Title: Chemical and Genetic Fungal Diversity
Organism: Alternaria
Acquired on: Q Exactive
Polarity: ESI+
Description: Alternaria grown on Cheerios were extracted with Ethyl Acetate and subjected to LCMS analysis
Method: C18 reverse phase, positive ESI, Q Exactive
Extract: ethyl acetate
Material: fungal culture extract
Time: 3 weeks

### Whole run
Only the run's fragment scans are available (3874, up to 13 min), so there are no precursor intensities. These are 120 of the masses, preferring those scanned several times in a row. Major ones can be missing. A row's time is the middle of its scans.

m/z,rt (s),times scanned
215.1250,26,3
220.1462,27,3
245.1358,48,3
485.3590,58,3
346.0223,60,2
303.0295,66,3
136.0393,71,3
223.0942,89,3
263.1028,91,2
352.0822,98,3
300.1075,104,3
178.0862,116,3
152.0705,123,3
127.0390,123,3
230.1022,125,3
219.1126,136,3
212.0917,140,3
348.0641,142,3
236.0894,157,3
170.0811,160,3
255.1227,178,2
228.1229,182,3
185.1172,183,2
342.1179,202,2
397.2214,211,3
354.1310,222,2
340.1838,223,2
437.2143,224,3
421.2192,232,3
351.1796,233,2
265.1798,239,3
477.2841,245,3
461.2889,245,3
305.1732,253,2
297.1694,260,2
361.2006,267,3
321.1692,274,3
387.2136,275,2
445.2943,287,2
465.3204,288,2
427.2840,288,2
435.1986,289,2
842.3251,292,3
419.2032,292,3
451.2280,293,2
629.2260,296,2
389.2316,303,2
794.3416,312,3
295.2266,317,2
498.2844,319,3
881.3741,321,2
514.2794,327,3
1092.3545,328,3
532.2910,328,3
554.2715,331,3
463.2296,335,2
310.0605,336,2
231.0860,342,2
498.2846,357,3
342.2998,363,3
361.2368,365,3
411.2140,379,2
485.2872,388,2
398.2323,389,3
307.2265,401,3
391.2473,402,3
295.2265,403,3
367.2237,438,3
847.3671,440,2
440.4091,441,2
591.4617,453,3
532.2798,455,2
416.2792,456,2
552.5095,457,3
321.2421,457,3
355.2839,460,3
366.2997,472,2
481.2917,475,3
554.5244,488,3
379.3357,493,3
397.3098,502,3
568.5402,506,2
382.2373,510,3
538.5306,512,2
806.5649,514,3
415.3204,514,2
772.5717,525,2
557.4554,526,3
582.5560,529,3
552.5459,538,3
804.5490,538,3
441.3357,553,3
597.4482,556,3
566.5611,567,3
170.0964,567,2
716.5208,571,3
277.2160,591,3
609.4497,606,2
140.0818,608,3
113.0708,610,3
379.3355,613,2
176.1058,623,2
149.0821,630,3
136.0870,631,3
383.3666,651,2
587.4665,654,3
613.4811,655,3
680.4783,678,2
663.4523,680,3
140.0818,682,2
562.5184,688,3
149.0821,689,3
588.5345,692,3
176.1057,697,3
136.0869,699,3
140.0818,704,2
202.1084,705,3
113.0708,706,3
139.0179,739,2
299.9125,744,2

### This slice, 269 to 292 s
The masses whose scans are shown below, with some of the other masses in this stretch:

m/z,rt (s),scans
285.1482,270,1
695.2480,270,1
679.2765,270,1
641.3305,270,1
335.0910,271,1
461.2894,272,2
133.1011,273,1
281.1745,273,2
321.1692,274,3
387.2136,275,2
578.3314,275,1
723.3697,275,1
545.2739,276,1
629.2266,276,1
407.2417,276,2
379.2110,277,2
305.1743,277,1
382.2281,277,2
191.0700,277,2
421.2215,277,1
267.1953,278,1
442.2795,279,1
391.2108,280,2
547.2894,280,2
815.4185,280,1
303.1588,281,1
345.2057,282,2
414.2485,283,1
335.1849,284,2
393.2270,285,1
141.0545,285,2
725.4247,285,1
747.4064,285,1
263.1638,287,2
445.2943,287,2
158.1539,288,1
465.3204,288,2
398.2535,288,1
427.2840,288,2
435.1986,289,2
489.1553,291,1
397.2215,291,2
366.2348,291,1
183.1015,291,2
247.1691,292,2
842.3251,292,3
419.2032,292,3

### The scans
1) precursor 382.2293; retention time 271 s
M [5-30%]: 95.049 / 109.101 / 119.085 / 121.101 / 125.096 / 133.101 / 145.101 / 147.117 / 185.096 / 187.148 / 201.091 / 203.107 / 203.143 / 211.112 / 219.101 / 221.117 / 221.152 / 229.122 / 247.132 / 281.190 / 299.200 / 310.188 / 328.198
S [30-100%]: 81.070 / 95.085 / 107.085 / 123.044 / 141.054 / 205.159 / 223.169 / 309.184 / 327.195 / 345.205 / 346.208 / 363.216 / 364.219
By mass alone: 147.117 C11H15+, 145.101 C11H13+, 141.054 C7H9O3+, 125.096 C8H13O+, 123.044 C7H7O2+, 119.085 C9H11+, 109.101 C8H13+, 107.085 C8H11+, 95.085 C7H11+, 95.049 C6H7O+, 81.070 C6H9+.

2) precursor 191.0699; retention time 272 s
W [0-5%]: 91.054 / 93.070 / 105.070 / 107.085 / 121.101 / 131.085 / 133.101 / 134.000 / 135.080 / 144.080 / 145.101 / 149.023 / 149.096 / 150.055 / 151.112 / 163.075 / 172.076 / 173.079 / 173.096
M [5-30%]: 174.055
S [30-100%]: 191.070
Tentative composition C11H11O3+. A better scan would help confirm this.

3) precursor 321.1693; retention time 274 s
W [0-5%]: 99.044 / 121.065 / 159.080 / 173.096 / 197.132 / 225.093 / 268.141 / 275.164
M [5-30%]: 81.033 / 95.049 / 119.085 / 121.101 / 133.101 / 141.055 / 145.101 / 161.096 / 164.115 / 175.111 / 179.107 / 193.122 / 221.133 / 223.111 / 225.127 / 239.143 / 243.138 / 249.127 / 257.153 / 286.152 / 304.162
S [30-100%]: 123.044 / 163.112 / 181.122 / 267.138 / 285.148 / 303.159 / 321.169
Ion formula C18H25O5+; adduct and structure open. Estimated probability 1.00.
Annotated peaks: 321.169 C18H25O5+ precursor | 303.159 C18H23O4+ loss of H2O | 285.148 C18H21O3+ loss of 2 H2O | 275.164 C17H23O3+ loss of CH2O2 | 267.138 C18H19O2+ loss of 3 H2O | 257.153 C17H21O2+ loss of CH2O2 + H2O | 249.127 C18H17O+ | 243.138 C16H19O2+ loss of C2H6O3 | 239.143 C17H19O+ | 225.127 C16H17O+ | 223.111 C16H15O+ | 221.133 C17H17+ | 197.132 C15H17+ | 193.122 C12H17O2+ | 181.122 C11H17O2+ | 179.107 C11H15O2+ | 175.111 C12H15O+ | 173.096 C12H13O+ | 163.112 C11H15O+ | 161.096 C11H13O+ | 159.080 C11H11O+ | 145.101 C11H13+ | 141.055 C7H9O3+ | 123.044 C7H7O2+ | 121.065 C8H9O+ | 119.085 C9H11+ | 99.044 C5H7O2+ | 95.049 C6H7O+ | 81.033 C5H5O+

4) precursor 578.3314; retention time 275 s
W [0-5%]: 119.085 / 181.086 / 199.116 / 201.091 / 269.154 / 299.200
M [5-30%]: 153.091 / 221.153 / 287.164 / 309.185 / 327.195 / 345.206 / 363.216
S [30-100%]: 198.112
Tentative composition C31H48NO9+. Estimated probability 0.81.
Annotated peaks: 363.216 C21H31O5+ | 345.206 C21H29O4+ | 327.195 C21H27O3+ | 309.185 C21H25O2+ | 287.164 C18H23O3+ | 269.154 C18H21O2+ | 221.153 C14H21O2+ | 198.112 C10H16NO3+ | 153.091 C9H13O2+

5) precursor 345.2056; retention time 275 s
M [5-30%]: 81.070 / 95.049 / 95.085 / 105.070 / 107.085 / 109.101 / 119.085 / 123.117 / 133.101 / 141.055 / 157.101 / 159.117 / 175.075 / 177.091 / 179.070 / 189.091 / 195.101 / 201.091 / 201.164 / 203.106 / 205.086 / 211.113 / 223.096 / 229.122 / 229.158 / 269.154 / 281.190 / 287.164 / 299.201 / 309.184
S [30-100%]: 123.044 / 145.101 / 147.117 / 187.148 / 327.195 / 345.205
Ion formula C21H29O4+; adduct and structure open. Estimated probability 1.00.
Annotated peaks: 345.205 C21H29O4+ precursor | 327.195 C21H27O3+ loss of H2O | 309.184 C21H25O2+ loss of 2 H2O | 299.201 C20H27O2+ loss of CH2O2 | 287.164 C18H23O3+ loss of C3H6O | 281.190 C20H25O+ loss of CH2O2 + H2O | 269.154 C18H21O2+ loss of C3H8O2 | 229.158 C16H21O+ | 229.122 C15H17O2+ | 223.096 C12H15O4+ | 205.086 C12H13O3+ | 203.106 C13H15O2+ | 201.164 C15H21+ | 201.091 C13H13O2+ | 195.101 C11H15O3+ | 189.091 C12H13O2+ | 187.148 C14H19+ | 179.070 C10H11O3+ | 177.091 C11H13O2+ | 175.075 C11H11O2+ | 159.117 C12H15+ | 157.101 C12H13+ | 147.117 C11H15+ | 145.101 C11H13+ | 141.055 C7H9O3+ | 123.117 C9H15+ | 123.044 C7H7O2+ | 119.085 C9H11+ | 109.101 C8H13+ | 107.085 C8H11+ | 105.070 C8H9+ | 95.085 C7H11+ | 95.049 C6H7O+ | 81.070 C6H9+

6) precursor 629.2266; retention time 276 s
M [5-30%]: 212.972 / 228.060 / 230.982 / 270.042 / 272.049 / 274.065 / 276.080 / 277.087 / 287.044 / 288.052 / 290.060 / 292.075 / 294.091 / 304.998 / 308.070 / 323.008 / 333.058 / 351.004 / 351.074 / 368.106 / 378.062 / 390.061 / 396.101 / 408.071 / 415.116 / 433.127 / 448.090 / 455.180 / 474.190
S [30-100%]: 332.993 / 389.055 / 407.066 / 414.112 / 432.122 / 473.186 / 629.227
Candidate ion formulas, none certain: C30H37N4O9S+, score 0.10.

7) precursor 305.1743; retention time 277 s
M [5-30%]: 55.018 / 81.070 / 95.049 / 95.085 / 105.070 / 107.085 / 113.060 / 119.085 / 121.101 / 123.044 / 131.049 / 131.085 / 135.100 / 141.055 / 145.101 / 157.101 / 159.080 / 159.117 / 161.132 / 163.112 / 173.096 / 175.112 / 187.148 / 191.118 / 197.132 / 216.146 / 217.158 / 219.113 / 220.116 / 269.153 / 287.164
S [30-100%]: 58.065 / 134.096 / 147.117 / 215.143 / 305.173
Ion formula C18H25O4+; adduct and structure open. Estimated probability 0.98.
Annotated peaks: 305.173 C18H25O4+ precursor | 287.164 C18H23O3+ loss of H2O | 269.153 C18H21O2+ loss of 2 H2O | 217.158 C15H21O+ loss of C3H4O3 | 215.143 C15H19O+ loss of C3H6O3 | 197.132 C15H17+ | 187.148 C14H19+ | 175.112 C12H15O+ | 173.096 C12H13O+ | 163.112 C11H15O+ | 161.132 C12H17+ | 159.117 C12H15+ | 159.080 C11H11O+ | 157.101 C12H13+ | 147.117 C11H15+ | 145.101 C11H13+ | 141.055 C7H9O3+ | 131.085 C10H11+ | 131.049 C9H7O+ | 123.044 C7H7O2+ | 119.085 C9H11+ | 113.060 C6H9O2+ | 107.085 C8H11+ | 105.070 C8H9+ | 95.085 C7H11+ | 95.049 C6H7O+ | 81.070 C6H9+ | 55.018 C3H3O+

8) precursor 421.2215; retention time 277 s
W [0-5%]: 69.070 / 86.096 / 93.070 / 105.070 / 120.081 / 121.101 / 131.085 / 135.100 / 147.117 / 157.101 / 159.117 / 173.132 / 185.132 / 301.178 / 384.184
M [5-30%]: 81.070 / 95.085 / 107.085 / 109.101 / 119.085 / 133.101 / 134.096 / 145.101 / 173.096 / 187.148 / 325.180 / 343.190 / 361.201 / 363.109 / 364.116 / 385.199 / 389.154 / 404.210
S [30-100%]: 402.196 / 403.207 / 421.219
By mass alone: 159.117 C12H15+, 157.101 C12H13+, 147.117 C11H15+, 145.101 C11H13+, 134.096 C9H12N+, 120.081 C8H10N+, 119.085 C9H11+, 109.101 C8H13+, 107.085 C8H11+, 105.070 C8H9+, 95.085 C7H11+, 93.070 C7H9+, 86.096 C5H12N+, 81.070 C6H9+, 69.070 C5H9+.

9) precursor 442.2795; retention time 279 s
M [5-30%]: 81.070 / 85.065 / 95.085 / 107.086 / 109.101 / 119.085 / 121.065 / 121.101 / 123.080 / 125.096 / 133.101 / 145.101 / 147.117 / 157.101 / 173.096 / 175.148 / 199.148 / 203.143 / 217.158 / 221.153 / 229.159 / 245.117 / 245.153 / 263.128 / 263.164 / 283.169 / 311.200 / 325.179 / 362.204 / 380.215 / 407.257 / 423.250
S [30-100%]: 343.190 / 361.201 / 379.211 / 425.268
C23H40NO7+; most likely C23H36O7 as [M+NH4]+. No structure assigned. Estimated probability 0.96.
Annotated peaks: 379.211 C21H31O6+ | 361.201 C21H29O5+ | 343.190 C21H27O4+ | 325.179 C21H25O3+ | 311.200 C21H27O2+ | 263.164 C16H23O3+ | 229.159 C16H21O+ | 221.153 C14H21O2+ | 217.158 C15H21O+ | 203.143 C14H19O+ | 199.148 C15H19+ | 175.148 C13H19+ | 173.096 C12H13O+ | 157.101 C12H13+ | 147.117 C11H15+ | 145.101 C11H13+ | 125.096 C8H13O+ | 123.080 C8H11O+ | 121.065 C8H9O+ | 119.085 C9H11+ | 109.101 C8H13+ | 107.086 C8H11+ | 95.085 C7H11+ | 85.065 C5H9O+ | 81.070 C6H9+

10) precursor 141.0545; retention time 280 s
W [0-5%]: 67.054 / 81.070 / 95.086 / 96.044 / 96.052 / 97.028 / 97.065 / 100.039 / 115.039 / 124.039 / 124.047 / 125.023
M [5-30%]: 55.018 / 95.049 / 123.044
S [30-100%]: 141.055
Ion formula C7H9O3+; adduct and structure open. Estimated probability 1.00.
Annotated peaks: 141.055 C7H9O3+ precursor | 125.023 C6H5O3+ loss of CH4 | 123.044 C7H7O2+ loss of H2O | 115.039 C5H7O3+ loss of C2H2 | 97.028 C5H5O2+ loss of C2H4O | 95.049 C6H7O+ loss of CH2O2 | 67.054 C5H7+ loss of C2H2O3 | 55.018 C3H3O+ loss of C4H6O2

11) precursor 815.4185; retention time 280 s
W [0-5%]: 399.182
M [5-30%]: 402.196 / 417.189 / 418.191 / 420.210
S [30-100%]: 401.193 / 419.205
Tentative composition C42H64NaO14+. Estimated probability 0.81.
Annotated peaks: 419.205 C23H31O7+ | 401.193 C21H30NaO6+

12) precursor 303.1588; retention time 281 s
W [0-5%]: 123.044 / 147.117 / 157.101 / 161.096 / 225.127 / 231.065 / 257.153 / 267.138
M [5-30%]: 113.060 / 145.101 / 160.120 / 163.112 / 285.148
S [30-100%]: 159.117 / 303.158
Ion formula C18H23O4+; adduct and structure open. A better scan would help confirm this. Estimated probability 0.96.
Annotated peaks: 303.158 C18H23O4+ precursor | 285.148 C18H21O3+ loss of H2O | 267.138 C18H19O2+ loss of 2 H2O | 163.112 C11H15O+ | 159.117 C12H15+ | 145.101 C11H13+ | 123.044 C7H7O2+ | 113.060 C6H9O2+

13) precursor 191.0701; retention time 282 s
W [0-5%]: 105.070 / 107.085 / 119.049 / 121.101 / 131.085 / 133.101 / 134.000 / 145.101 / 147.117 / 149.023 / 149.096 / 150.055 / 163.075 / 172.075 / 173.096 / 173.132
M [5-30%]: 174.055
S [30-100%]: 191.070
Ion formula C11H11O3+; adduct and structure open. A better scan would help confirm this.

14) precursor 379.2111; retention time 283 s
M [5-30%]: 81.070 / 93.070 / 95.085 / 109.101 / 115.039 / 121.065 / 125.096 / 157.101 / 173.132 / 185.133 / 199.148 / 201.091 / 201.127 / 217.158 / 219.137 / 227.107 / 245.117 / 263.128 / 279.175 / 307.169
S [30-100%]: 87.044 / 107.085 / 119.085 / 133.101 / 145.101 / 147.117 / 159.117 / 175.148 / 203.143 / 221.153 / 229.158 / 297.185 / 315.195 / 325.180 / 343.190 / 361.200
Ion formula C21H31O6+; adduct and structure open. Estimated probability 1.00.
Annotated peaks: 361.200 C21H29O5+ loss of H2O | 343.190 C21H27O4+ loss of 2 H2O | 325.180 C21H25O3+ loss of 3 H2O | 315.195 C20H27O3+ loss of CH2O2 + H2O | 307.169 C21H23O2+ | 297.185 C20H25O2+ | 263.128 C15H19O4+ | 245.117 C15H17O3+ | 229.158 C16H21O+ | 221.153 C14H21O2+ | 219.137 C14H19O2+ | 217.158 C15H21O+ | 203.143 C14H19O+ | 201.127 C14H17O+ | 201.091 C13H13O2+ | 199.148 C15H19+ | 185.133 C14H17+ | 175.148 C13H19+ | 173.132 C13H17+ | 159.117 C12H15+ | 157.101 C12H13+ | 147.117 C11H15+ | 145.101 C11H13+ | 125.096 C8H13O+ | 121.065 C8H9O+ | 119.085 C9H11+ | 115.039 C5H7O3+ | 109.101 C8H13+ | 107.085 C8H11+ | 95.085 C7H11+ | 93.070 C7H9+ | 87.044 C4H7O2+ | 81.070 C6H9+

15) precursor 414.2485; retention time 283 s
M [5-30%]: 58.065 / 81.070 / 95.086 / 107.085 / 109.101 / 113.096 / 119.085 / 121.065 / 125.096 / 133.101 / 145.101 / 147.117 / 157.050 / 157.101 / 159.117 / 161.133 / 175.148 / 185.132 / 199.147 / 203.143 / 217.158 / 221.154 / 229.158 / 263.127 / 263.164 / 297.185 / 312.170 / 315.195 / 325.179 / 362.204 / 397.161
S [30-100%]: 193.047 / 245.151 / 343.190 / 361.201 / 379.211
Ion formula C21H36NO7+; adduct and structure open. Estimated probability 0.98.
Annotated peaks: 379.211 C21H31O6+ loss of H2O + NH3 | 361.201 C21H29O5+ loss of 2 H2O + NH3 | 343.190 C21H27O4+ | 325.179 C21H25O3+ | 315.195 C20H27O3+ | 297.185 C20H25O2+ | 263.164 C16H23O3+ | 221.154 C14H21O2+ | 217.158 C15H21O+ | 203.143 C14H19O+ | 199.147 C15H19+ | 185.132 C14H17+ | 175.148 C13H19+ | 161.133 C12H17+ | 159.117 C12H15+ | 157.101 C12H13+ | 157.050 C7H9O4+ | 147.117 C11H15+ | 145.101 C11H13+ | 125.096 C8H13O+ | 121.065 C8H9O+ | 119.085 C9H11+ | 113.096 C7H13O+ | 109.101 C8H13+ | 107.085 C8H11+ | 95.086 C7H11+ | 81.070 C6H9+

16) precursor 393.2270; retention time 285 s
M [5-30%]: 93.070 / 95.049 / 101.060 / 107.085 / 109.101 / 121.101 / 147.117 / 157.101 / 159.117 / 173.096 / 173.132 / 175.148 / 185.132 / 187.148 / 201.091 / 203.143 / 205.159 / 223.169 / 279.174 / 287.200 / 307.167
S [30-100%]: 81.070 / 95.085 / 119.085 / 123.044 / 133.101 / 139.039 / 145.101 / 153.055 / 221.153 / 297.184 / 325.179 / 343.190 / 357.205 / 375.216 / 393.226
Ion formula C22H33O6+; adduct and structure open. Estimated probability 1.00.
Annotated peaks: 393.226 C22H33O6+ precursor | 375.216 C22H31O5+ loss of H2O | 357.205 C22H29O4+ loss of 2 H2O | 343.190 C21H27O4+ | 325.179 C21H25O3+ | 297.184 C20H25O2+ | 287.200 C19H27O2+ | 279.174 C20H23O+ | 223.169 C14H23O2+ | 221.153 C14H21O2+ | 205.159 C14H21O+ | 203.143 C14H19O+ | 201.091 C13H13O2+ | 187.148 C14H19+ | 185.132 C14H17+ | 175.148 C13H19+ | 173.132 C13H17+ | 173.096 C12H13O+ | 159.117 C12H15+ | 157.101 C12H13+ | 153.055 C8H9O3+ | 147.117 C11H15+ | 145.101 C11H13+ | 139.039 C7H7O3+ | 123.044 C7H7O2+ | 119.085 C9H11+ | 109.101 C8H13+ | 107.085 C8H11+ | 101.060 C5H9O2+ | 95.085 C7H11+ | 95.049 C6H7O+ | 93.070 C7H9+ | 81.070 C6H9+

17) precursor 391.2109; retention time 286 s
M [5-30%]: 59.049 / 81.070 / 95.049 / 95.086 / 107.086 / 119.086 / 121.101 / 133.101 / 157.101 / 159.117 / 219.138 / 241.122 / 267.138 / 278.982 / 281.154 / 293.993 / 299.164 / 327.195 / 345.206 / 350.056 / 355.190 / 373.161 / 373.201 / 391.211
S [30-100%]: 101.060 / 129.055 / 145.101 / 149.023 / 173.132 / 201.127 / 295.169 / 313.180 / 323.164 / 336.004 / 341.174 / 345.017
Ion formula C22H31O6+; adduct and structure open. Estimated probability 1.00.
Annotated peaks: 391.211 C22H31O6+ precursor | 373.201 C22H29O5+ loss of H2O | 355.190 C22H27O4+ loss of 2 H2O | 345.206 C21H29O4+ loss of CH2O2 | 341.174 C21H25O4+ | 327.195 C21H27O3+ loss of CH2O2 + H2O | 323.164 C21H23O3+ | 313.180 C20H25O3+ loss of C2H6O3 | 299.164 C19H23O3+ loss of C3H8O3 | 295.169 C20H23O2+ | 281.154 C19H21O2+ | 241.122 C16H17O2+ | 219.138 C14H19O2+ | 201.127 C14H17O+ | 173.132 C13H17+ | 159.117 C12H15+ | 157.101 C12H13+ | 149.023 C8H5O3+ | 145.101 C11H13+ | 129.055 C6H9O3+ | 119.086 C9H11+ | 107.086 C8H11+ | 101.060 C5H9O2+ | 95.086 C7H11+ | 95.049 C6H7O+ | 81.070 C6H9+ | 59.049 C3H7O+

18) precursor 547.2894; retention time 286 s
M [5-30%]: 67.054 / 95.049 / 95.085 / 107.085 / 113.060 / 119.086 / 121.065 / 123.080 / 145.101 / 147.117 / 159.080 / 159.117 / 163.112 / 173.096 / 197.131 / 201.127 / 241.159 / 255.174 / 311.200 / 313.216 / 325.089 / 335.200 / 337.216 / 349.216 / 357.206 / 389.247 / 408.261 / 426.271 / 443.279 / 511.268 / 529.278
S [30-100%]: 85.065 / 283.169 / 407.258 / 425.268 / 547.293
Tentative composition C30H43O9+. Estimated probability 0.59.
Annotated peaks: 547.293 C30H43O9+ precursor | 529.278 C30H41O8+ loss of H2O | 511.268 C30H39O7+ loss of 2 H2O | 443.279 C27H39O5+ | 425.268 C27H37O4+ | 407.258 C27H35O3+ | 389.247 C27H33O2+ | 357.206 C22H29O4+ | 349.216 C24H29O2+ | 337.216 C23H29O2+ | 335.200 C23H27O2+ | 313.216 C21H29O2+ | 311.200 C21H27O2+ | 283.169 C19H23O2+ | 255.174 C18H23O+ | 241.159 C17H21O+ | 201.127 C14H17O+ | 173.096 C12H13O+ | 163.112 C11H15O+ | 159.117 C12H15+ | 159.080 C11H11O+ | 147.117 C11H15+ | 145.101 C11H13+ | 123.080 C8H11O+ | 121.065 C8H9O+ | 119.086 C9H11+ | 113.060 C6H9O2+ | 107.085 C8H11+ | 95.085 C7H11+ | 95.049 C6H7O+ | 85.065 C5H9O+ | 67.054 C5H7+

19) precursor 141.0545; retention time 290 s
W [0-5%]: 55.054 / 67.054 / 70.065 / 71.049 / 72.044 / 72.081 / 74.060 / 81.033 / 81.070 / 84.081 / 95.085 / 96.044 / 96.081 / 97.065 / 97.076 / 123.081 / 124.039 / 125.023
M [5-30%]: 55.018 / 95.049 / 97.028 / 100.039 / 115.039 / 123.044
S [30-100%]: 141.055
C7H9O3+; most likely C7H8O3 as [M+H]+. No structure assigned. Estimated probability 0.93.
Annotated peaks: 141.055 C7H9O3+ precursor | 125.023 C6H5O3+ loss of CH4 | 123.044 C7H7O2+ loss of H2O | 115.039 C5H7O3+ loss of C2H2 | 97.065 C6H9O+ loss of CO2 | 97.028 C5H5O2+ loss of C2H4O | 95.049 C6H7O+ loss of CH2O2 | 81.033 C5H5O+ loss of C2H4O2 | 71.049 C4H7O+ loss of C3H2O2 | 67.054 C5H7+ loss of C2H2O3 | 55.054 C4H7+ loss of C3H2O3 | 55.018 C3H3O+ loss of C4H6O2

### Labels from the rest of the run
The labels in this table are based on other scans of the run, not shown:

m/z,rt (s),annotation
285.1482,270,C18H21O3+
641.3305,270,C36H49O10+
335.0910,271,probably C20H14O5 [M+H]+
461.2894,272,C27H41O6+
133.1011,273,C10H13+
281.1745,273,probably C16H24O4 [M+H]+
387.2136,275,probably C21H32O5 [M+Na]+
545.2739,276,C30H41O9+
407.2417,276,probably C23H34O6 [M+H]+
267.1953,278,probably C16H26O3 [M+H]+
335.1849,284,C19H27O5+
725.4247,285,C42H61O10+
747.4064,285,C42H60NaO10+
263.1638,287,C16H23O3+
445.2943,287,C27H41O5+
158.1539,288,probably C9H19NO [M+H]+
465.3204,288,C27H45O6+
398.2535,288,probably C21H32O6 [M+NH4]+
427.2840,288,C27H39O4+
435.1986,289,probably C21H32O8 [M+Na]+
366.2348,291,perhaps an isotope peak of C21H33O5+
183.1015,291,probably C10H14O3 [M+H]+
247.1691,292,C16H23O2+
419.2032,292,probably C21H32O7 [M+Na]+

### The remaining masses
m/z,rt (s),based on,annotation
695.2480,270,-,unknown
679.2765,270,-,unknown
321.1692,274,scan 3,C18H25O5+
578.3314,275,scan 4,tentatively C31H48NO9+
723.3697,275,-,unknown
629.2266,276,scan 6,unknown
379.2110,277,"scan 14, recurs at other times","C21H31O6+ (perhaps background, or a peak's tail)"
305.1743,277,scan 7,C18H25O4+
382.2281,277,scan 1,unknown
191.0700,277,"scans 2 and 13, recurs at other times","tentatively C11H11O3+ (perhaps background, or a peak's tail)"
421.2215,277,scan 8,unknown
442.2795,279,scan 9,probably C23H36O7 [M+NH4]+
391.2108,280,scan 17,C22H31O6+
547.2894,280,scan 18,tentatively C30H43O9+
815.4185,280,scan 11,tentatively C42H64NaO14+
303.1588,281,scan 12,probably C18H23O4+
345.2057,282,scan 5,C21H29O4+
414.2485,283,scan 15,C21H36NO7+
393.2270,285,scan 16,C22H33O6+
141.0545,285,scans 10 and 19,probably C7H8O3 [M+H]+
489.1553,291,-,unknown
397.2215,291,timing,probably [M+H]+ of the molecule that gives 419.2032 (C21H32O7)
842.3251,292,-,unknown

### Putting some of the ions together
- At 292 s, 2 masses probably come from one molecule, C21H32O7: 419.2032 [M+Na]+ and 397.2215 [M+H]+.